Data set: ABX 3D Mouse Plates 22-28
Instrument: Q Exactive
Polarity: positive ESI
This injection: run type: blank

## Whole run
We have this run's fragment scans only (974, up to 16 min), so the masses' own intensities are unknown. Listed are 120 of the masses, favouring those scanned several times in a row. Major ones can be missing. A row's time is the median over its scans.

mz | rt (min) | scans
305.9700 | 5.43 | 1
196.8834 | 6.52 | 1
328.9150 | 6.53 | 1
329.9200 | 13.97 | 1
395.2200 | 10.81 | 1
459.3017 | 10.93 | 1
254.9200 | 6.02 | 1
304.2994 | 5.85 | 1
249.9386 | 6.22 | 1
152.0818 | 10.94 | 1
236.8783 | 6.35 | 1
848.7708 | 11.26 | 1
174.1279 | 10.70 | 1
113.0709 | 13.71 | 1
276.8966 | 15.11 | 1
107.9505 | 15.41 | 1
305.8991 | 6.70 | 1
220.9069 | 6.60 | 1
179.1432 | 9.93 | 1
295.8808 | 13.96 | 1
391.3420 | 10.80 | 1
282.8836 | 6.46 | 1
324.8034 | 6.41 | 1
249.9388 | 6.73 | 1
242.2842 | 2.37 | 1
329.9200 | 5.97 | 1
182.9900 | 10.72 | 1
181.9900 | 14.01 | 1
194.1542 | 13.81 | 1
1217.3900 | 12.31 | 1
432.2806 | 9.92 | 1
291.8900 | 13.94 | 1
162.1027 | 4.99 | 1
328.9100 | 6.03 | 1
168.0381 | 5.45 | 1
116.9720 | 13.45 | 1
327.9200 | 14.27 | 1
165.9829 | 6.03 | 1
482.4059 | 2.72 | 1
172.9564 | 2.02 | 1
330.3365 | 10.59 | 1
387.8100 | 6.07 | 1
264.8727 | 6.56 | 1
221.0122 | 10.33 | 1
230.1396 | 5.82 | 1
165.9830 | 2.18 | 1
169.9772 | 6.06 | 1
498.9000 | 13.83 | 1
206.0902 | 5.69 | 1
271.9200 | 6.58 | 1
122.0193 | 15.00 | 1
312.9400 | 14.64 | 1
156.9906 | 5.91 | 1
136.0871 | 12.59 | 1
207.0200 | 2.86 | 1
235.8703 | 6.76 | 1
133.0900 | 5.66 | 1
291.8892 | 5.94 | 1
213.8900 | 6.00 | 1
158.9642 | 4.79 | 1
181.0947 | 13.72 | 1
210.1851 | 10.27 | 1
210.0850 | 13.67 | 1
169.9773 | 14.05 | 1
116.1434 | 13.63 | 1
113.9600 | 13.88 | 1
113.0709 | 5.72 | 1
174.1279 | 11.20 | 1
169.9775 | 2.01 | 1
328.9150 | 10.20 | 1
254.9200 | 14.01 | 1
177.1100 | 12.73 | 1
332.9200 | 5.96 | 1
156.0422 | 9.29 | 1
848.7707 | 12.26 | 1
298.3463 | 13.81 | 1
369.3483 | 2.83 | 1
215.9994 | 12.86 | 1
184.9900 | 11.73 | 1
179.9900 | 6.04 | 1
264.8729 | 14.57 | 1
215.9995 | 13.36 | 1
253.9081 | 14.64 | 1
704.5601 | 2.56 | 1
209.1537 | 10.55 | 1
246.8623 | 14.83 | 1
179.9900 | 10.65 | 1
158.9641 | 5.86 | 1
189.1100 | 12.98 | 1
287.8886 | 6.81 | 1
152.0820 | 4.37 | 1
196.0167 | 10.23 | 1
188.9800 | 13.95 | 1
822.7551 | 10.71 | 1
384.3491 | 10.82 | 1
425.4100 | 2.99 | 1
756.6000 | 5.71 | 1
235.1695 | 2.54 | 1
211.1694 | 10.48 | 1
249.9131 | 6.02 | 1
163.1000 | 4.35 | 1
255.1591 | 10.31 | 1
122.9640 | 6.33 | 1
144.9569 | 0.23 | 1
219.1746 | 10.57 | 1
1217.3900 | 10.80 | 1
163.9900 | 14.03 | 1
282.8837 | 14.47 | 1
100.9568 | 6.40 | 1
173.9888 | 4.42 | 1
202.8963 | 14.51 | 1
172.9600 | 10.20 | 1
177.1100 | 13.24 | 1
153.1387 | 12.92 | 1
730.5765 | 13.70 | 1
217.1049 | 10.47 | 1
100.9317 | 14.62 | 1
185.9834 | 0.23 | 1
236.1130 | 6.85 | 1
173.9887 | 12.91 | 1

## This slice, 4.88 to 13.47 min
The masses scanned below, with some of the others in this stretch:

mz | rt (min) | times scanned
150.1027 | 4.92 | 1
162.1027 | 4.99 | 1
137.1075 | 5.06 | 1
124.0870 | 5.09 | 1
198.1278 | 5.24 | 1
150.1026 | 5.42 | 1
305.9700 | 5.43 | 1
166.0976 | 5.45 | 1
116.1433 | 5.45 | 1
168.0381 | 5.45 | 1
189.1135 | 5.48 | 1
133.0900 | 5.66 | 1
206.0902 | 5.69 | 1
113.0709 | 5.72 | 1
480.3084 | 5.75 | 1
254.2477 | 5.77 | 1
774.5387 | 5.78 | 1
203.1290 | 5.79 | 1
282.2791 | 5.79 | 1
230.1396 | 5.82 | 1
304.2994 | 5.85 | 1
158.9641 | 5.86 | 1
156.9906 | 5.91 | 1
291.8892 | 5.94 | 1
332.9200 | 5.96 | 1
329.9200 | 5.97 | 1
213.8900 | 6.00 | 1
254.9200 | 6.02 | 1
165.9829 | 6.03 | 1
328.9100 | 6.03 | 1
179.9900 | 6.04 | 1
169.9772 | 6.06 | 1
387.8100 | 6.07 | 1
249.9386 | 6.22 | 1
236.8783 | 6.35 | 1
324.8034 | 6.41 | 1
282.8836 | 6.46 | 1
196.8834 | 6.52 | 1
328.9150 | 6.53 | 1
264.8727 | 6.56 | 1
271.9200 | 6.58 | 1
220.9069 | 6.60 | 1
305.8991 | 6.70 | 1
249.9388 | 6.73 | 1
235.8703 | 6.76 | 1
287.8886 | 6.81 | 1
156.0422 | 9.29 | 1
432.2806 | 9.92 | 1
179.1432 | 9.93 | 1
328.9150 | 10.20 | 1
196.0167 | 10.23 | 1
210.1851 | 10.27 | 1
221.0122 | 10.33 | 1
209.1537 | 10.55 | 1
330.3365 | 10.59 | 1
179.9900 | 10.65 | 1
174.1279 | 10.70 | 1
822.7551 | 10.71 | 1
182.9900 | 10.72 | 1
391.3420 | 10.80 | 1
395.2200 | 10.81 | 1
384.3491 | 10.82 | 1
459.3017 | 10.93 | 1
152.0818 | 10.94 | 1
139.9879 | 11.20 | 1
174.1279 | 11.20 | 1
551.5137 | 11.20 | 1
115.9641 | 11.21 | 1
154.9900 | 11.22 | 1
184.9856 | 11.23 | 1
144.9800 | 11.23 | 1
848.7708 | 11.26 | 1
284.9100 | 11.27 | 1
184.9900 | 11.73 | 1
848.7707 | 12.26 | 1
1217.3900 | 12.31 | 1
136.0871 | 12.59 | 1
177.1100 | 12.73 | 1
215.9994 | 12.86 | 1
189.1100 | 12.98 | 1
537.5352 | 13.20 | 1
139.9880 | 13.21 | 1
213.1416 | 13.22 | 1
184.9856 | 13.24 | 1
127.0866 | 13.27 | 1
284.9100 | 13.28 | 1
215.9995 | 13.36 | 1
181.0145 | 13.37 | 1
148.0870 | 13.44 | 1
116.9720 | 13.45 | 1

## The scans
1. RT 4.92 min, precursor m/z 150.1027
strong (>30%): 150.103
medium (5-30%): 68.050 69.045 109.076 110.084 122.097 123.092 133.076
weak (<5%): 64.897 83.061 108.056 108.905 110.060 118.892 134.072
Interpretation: The ion is C8H12N3+.
Peak formulas, by exact mass:
150.103 C8H12N3+ precursor
134.072 C7H8N3+ (CH4 lost)
133.076 C8H9N2+ (NH3 lost)
123.092 C7H11N2+ (HCN lost)
109.076 C6H9N2+ (C2H3N lost)
108.056 C5H6N3+ (C3H6 lost)
83.061 C4H7N2+ (C4H5N lost)
69.045 C3H5N2+ (C5H7N lost)
68.050 C4H6N+ (C4H6N2 lost)

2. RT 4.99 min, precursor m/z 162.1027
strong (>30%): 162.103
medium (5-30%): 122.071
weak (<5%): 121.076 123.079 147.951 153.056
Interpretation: The ion is C9H12N3+.
Peak formulas, by exact mass:
162.103 C9H12N3+ precursor
123.079 C6H9N3+•
122.071 C6H8N3+ (C3H4 lost)
121.076 C7H9N2+ (C2H3N lost)

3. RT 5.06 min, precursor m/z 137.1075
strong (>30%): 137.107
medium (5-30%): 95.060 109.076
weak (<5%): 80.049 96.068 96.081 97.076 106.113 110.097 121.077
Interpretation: The ion is C8H13N2+.
Peak formulas, by exact mass:
137.107 C8H13N2+ precursor
121.077 C7H9N2+ (CH4 lost)
110.097 C7H12N+ (HCN lost)
109.076 C6H9N2+ (C2H4 lost)
97.076 C5H9N2+ (C3H4 lost)
96.081 C6H10N+ (C2H3N lost)
95.060 C5H7N2+ (C3H6 lost)
80.049 C5H6N+ (C3H7N lost)

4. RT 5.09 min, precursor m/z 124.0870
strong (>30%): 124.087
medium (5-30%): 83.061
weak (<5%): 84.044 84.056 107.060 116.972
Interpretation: The ion is C6H10N3+. Class: Diazines.
Peak formulas, by exact mass:
124.087 C6H10N3+ precursor
107.060 C6H7N2+ (NH3 lost)
84.056 C3H6N3+ (C3H4 lost)
83.061 C4H7N2+ (C2H3N lost)

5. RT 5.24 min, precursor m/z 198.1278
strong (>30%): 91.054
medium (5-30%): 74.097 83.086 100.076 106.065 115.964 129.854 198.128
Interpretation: The ion is C14H16N+. Class: Benzene and substituted derivatives.
Peak formulas, by exact mass:
198.128 C14H16N+ precursor
106.065 C7H8N+ (C7H8 lost)
91.054 C7H7+ (C7H9N lost)
83.086 C6H11+ (C8H5N lost)

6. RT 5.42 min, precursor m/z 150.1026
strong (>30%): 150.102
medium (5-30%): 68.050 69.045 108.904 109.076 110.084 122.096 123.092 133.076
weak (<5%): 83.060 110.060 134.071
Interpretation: The ion is C8H12N3+.
Peak formulas, by exact mass:
150.102 C8H12N3+ precursor
134.071 C7H8N3+ (CH4 lost)
133.076 C8H9N2+ (NH3 lost)
123.092 C7H11N2+ (HCN lost)
109.076 C6H9N2+ (C2H3N lost)
83.060 C4H7N2+ (C4H5N lost)
69.045 C3H5N2+ (C5H7N lost)
68.050 C4H6N+ (C4H6N2 lost)

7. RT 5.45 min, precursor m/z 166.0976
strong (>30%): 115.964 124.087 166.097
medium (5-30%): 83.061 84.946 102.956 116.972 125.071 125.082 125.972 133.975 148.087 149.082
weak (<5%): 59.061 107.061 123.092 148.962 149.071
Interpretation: C8H12N3O+; most likely C8H11N3O as [M+H]+. No structure assigned.
Peak formulas, by exact mass:
166.097 C8H12N3O+ precursor
148.087 C8H10N3+ (H2O lost)
125.071 C6H9N2O+ (C2H3N lost)
124.087 C6H10N3+ (C2H2O lost)
83.061 C4H7N2+ (C4H5NO lost)

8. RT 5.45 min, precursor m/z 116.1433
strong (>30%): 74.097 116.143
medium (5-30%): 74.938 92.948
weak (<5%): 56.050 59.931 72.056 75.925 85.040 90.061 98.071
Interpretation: C7H18N+; most likely C7H17N as [M+H]+. No structure assigned. Class: Organonitrogen compounds.
Structure candidates for C7H17N [M+H]+, most likely first:
0.08 N-methyl-N-propan-2-ylpropan-2-amine, CC(C)N(C)C(C)C
0.03 Butylisopropylamine, CCCCNC(C)C
0.89 other
Peak formulas, by exact mass:
116.143 C7H18N+ precursor
74.097 C4H12N+ (C3H6 lost)

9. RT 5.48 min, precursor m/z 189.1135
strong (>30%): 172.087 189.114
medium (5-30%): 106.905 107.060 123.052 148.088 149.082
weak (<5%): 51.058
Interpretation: The ion is C10H13N4+.
Peak formulas, by exact mass:
189.114 C10H13N4+ precursor
172.087 C10H10N3+ (NH3 lost)
149.082 C7H9N4+ (C3H4 lost)
148.088 C8H10N3+ (C2H3N lost)
107.060 C6H7N2+ (C4H6N2 lost)

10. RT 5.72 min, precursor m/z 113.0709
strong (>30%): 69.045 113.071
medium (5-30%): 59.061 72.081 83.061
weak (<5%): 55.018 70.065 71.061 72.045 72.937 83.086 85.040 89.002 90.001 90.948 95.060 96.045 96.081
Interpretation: C5H9N2O+; most likely C5H8N2O as [M+H]+. No structure assigned.
Peak formulas, by exact mass:
113.071 C5H9N2O+ precursor
96.045 C5H6NO+ (NH3 lost)
95.060 C5H7N2+ (H2O lost)
83.061 C4H7N2+ (CH2O lost)
72.045 C3H6NO+ (C2H3N lost)
70.065 C4H8N+ (HNCO lost)
69.045 C3H5N2+ (C2H4O lost)
59.061 C2H7N2+ (C3H2O lost)

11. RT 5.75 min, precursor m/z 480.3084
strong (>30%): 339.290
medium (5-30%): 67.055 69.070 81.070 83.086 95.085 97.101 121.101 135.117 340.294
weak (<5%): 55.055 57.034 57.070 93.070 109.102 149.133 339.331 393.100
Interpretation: Lipid: LPE 18:1 (C23H46NO7P, [M+H]+).
Peak formulas, by exact mass:
339.290 C21H39O3+ (C2H8NO4P lost)
135.117 C10H15+
121.101 C9H13+
97.101 C7H13+
95.085 C7H11+
83.086 C6H11+
81.070 C6H9+
69.070 C5H9+
67.055 C5H7+

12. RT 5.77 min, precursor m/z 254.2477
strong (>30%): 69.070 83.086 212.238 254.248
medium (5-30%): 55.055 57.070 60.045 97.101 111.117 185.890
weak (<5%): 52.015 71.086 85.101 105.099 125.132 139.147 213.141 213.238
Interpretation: C16H32NO+; most likely C16H31NO as [M+H]+. No structure assigned.
Peak formulas, by exact mass:
254.248 C16H32NO+ precursor
212.238 C14H30N+ (C2H2O lost)
139.147 C10H19+ (C6H13NO lost)
125.132 C9H17+ (C7H15NO lost)
111.117 C8H15+ (C8H17NO lost)
97.101 C7H13+ (C9H19NO lost)
85.101 C6H13+ (C10H19NO lost)
83.086 C6H11+ (C10H21NO lost)
71.086 C5H11+ (C11H21NO lost)
69.070 C5H9+ (C11H23NO lost)
60.045 C2H6NO+ (C14H26 lost)
57.070 C4H9+ (C12H23NO lost)
55.055 C4H7+ (C12H25NO lost)

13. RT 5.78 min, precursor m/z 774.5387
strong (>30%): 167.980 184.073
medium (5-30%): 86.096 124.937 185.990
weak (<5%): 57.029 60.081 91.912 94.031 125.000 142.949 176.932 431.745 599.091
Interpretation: Precursor ion composition C45H77NO7P+; no structure assigned.
Peak formulas, by exact mass:
184.073 C5H15NO4P+
86.096 C5H12N+

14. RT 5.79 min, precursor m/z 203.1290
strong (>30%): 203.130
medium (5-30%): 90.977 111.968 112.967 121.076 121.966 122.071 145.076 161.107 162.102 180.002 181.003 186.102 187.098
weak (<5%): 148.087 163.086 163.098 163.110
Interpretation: The ion is C11H15N4+.
Peak formulas, by exact mass:
203.130 C11H15N4+ precursor
187.098 C10H11N4+ (CH4 lost)
186.102 C11H12N3+ (NH3 lost)
163.110 C9H13N3+•
163.098 C8H11N4+ (C3H4 lost)
162.102 C9H12N3+ (C2H3N lost)
161.107 C10H13N2+ (CH2N2 lost)
148.087 C8H10N3+ (C3H5N lost)
145.076 C9H9N2+ (C2H6N2 lost)
122.071 C6H8N3+ (C5H7N lost)
121.076 C7H9N2+ (C4H6N2 lost)

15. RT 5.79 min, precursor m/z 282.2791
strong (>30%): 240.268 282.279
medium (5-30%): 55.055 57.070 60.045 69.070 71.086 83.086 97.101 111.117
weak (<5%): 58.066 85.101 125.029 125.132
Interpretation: The ion is C18H36NO+.
Structure candidates, most likely first:
0.27 N-[(E)-hexadec-2-enyl]acetamide, CCCCCCCCCCCCCC=CCNC(C)=O as [M+H]+
0.08 N-[(2S,3R)-3-hydroxyhexadecan-2-yl]acetamide, CCCCCCCCCCCCCC(O)C(C)NC(C)=O as [M+H-H2O]+
0.65 other
Peak formulas, by exact mass:
282.279 C18H36NO+ precursor
240.268 C16H34N+ (C2H2O lost)
125.132 C9H17+ (C9H19NO lost)
111.117 C8H15+ (C10H21NO lost)
97.101 C7H13+ (C11H23NO lost)
85.101 C6H13+ (C12H23NO lost)
83.086 C6H11+ (C12H25NO lost)
71.086 C5H11+
69.070 C5H9+
60.045 C2H6NO+
58.066 C3H8N+
57.070 C4H9+
55.055 C4H7+

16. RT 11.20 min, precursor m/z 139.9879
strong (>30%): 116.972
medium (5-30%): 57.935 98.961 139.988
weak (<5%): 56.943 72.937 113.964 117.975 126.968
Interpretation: Reads as inorganic or metal-containing ion.

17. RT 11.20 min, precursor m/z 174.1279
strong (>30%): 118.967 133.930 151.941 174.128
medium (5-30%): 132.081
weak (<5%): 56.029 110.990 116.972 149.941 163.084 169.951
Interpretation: Ion formula probably C12H16N+. This scan alone may not settle the call.

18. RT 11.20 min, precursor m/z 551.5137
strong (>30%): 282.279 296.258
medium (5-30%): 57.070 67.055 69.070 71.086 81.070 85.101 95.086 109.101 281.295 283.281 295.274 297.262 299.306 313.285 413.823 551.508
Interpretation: Ion formula probably C34H67N2O3+. This scan alone may not settle the call.
Peak formulas, by exact mass:
313.285 C18H37N2O2+
299.306 C18H39N2O+
296.258 C18H34NO2+
295.274 C18H35N2O+
282.279 C18H36NO+
281.295 C18H37N2+
109.101 C8H13+
95.086 C7H11+
85.101 C6H13+
81.070 C6H9+
71.086 C5H11+
69.070 C5H9+
67.055 C5H7+
57.070 C4H9+

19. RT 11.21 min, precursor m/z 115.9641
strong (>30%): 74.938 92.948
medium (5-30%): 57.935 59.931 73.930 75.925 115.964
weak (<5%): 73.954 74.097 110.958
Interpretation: Reads as inorganic or metal-containing ion.

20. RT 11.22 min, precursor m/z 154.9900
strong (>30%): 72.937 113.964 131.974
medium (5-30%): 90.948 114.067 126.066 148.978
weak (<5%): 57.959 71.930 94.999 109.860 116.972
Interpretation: Reads as inorganic or metal-containing ion.

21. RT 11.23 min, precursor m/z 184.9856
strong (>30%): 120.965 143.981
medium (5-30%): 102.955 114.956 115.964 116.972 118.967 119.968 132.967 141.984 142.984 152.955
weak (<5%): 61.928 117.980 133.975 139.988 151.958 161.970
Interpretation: Reads as inorganic or metal-containing ion.

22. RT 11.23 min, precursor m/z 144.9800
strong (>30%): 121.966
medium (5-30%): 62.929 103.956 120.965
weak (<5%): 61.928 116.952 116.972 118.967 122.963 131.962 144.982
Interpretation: Reads as inorganic or metal-containing ion.

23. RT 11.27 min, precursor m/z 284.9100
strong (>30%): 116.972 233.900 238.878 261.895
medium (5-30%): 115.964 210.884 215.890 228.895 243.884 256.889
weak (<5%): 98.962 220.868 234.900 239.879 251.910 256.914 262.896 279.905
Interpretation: Reads as inorganic or metal-containing ion.

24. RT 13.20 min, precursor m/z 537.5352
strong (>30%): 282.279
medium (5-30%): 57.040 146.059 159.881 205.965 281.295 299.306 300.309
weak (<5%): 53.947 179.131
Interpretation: [M+H]+ of C34H68N2O2; a weak lead is N-[2-(hexadecanoylamino)ethyl]hexadecanamide, CCCCCCCCCCCCCCCC(=O)NCCNC(=O)CCCCCCCCCCCCCCC or something close to it. Class: Fatty Acyls.
Structure candidates for C34H68N2O2 [M+H]+, most likely first:
0.45 N-[2-(hexadecanoylamino)ethyl]hexadecanamide, CCCCCCCCCCCCCCCC(=O)NCCNC(=O)CCCCCCCCCCCCCCC
0.04 2-hexyl-N-[2-(2-hexyldecanoylamino)ethyl]decanamide, CCCCCCCCC(CCCCCC)C(=O)NCCNC(=O)C(CCCCCC)CCCCCCCC
0.51 other
Peak formulas, by exact mass:
299.306 C18H39N2O+
282.279 C18H36NO+
281.295 C18H37N2+

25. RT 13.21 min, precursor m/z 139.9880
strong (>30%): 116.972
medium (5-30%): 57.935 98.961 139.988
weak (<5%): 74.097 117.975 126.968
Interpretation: Reads as inorganic or metal-containing ion.

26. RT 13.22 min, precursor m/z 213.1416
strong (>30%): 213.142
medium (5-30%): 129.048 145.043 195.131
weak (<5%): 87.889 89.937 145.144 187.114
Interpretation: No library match. No formula scored well. Mass differences fit H2O to 195.131.

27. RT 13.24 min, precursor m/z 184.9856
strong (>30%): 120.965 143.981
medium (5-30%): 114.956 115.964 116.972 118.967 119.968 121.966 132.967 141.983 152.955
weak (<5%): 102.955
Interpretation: Reads as inorganic or metal-containing ion.

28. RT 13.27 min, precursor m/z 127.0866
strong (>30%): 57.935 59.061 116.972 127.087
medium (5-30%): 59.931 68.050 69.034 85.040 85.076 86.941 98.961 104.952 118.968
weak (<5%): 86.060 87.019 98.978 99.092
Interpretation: C6H11N2O+; most likely C6H10N2O as [M+H]+. No structure assigned.

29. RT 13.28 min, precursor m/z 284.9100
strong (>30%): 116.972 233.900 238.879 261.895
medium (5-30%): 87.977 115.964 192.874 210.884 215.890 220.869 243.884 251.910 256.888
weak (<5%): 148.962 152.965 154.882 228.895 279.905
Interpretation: Reads as inorganic or metal-containing ion.

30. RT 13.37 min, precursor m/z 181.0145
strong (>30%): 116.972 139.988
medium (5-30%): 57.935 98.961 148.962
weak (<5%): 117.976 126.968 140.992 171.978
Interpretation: Reads as inorganic or metal-containing ion.

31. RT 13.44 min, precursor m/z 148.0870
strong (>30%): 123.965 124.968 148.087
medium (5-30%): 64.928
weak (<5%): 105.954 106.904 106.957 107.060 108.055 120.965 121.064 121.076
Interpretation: Ion formula probably C8H10N3+. Much of the strong signal is not assigned to this ion.

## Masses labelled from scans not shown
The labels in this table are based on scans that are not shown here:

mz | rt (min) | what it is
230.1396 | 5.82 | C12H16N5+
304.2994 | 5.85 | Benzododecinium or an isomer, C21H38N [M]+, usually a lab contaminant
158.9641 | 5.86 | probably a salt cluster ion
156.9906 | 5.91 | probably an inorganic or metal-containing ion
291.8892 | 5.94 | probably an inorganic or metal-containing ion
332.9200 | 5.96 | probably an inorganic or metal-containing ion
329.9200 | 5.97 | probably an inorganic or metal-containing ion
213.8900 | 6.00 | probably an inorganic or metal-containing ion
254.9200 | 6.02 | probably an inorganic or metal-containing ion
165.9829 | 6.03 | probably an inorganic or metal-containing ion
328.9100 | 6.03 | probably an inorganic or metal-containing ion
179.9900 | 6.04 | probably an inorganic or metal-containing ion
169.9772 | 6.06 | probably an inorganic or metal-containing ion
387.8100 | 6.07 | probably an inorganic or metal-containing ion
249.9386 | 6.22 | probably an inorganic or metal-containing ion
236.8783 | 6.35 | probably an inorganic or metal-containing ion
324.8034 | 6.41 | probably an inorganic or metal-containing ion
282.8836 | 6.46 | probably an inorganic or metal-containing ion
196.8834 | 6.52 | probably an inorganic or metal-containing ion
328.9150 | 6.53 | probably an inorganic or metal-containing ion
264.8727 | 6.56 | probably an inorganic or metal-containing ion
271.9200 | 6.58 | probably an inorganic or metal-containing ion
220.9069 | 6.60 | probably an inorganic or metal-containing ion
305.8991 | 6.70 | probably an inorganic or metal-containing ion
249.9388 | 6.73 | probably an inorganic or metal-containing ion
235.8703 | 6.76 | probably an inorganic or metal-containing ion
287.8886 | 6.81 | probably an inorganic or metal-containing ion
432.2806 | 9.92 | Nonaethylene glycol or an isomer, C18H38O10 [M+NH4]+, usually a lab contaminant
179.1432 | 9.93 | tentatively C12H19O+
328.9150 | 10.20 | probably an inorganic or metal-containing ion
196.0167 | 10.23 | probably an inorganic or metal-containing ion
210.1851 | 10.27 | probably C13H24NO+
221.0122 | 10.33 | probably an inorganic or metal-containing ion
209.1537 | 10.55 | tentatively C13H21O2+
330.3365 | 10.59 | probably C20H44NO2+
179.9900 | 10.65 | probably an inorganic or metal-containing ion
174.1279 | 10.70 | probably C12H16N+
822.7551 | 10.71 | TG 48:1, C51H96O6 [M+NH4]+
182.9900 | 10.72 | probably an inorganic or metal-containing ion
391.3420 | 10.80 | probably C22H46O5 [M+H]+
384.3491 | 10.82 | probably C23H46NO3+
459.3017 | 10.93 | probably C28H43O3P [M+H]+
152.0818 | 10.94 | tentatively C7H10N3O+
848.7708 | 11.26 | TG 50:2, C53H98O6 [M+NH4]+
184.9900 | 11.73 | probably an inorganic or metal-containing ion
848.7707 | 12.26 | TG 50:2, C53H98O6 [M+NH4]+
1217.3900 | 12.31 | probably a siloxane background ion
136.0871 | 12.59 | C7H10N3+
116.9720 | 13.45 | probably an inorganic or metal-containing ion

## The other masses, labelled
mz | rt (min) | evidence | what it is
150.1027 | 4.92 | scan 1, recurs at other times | C8H12N3+ (perhaps background, or a peak's tail)
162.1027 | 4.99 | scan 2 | C9H12N3+
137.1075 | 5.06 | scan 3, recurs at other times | C8H13N2+ (perhaps background, or a peak's tail)
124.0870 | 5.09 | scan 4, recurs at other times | C6H10N3+ (perhaps background, or a peak's tail)
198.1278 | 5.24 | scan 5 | C14H16N+
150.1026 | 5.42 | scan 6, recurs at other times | C8H12N3+ (perhaps background, or a peak's tail)
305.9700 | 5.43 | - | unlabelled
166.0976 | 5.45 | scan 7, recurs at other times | probably C8H11N3O [M+H]+ (perhaps background, or a peak's tail)
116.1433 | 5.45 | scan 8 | probably C7H17N [M+H]+
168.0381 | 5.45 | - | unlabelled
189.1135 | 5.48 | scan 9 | C10H13N4+
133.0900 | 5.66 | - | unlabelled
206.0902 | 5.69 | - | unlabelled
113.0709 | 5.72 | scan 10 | probably C5H8N2O [M+H]+
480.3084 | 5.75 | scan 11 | LPE 18:1, C23H46NO7P [M+H]+
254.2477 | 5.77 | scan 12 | probably C16H31NO [M+H]+
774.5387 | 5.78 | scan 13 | C45H77NO7P+
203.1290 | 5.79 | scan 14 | C11H15N4+
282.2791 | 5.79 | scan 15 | C18H36NO+
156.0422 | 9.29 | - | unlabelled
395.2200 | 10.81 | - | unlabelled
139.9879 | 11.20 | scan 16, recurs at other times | probably an inorganic or metal-containing ion (perhaps background, or a peak's tail)
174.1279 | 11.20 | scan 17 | tentatively C12H16N+
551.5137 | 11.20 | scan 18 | tentatively C34H67N2O3+
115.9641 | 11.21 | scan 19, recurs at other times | probably an inorganic or metal-containing ion (perhaps background, or a peak's tail)
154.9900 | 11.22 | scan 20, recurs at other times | probably an inorganic or metal-containing ion (perhaps background, or a peak's tail)
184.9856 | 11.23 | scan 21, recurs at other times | probably an inorganic or metal-containing ion (perhaps background, or a peak's tail)
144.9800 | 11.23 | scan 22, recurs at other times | probably an inorganic or metal-containing ion (perhaps background, or a peak's tail)
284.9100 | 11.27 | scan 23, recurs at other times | probably an inorganic or metal-containing ion (perhaps background, or a peak's tail)
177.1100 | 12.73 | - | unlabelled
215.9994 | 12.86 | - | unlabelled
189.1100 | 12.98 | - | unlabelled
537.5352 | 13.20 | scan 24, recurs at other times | tentatively N-[2-(hexadecanoylamino)ethyl]hexadecanamide or an isomer, C34H68N2O2 [M+H]+, usually a lab contaminant (perhaps background, or a peak's tail)
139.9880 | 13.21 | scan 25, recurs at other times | probably an inorganic or metal-containing ion (perhaps background, or a peak's tail)
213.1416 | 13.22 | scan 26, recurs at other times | unlabelled (perhaps background, or a peak's tail)
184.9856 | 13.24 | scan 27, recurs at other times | probably an inorganic or metal-containing ion (perhaps background, or a peak's tail)
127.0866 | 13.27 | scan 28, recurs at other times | probably C6H10N2O [M+H]+ (perhaps background, or a peak's tail)
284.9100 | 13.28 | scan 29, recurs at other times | probably an inorganic or metal-containing ion (perhaps background, or a peak's tail)
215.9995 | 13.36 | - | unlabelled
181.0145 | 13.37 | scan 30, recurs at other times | probably an inorganic or metal-containing ion (perhaps background, or a peak's tail)
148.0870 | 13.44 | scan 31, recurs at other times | tentatively C8H10N3+ (the spectrum may be mixed) (perhaps background, or a peak's tail)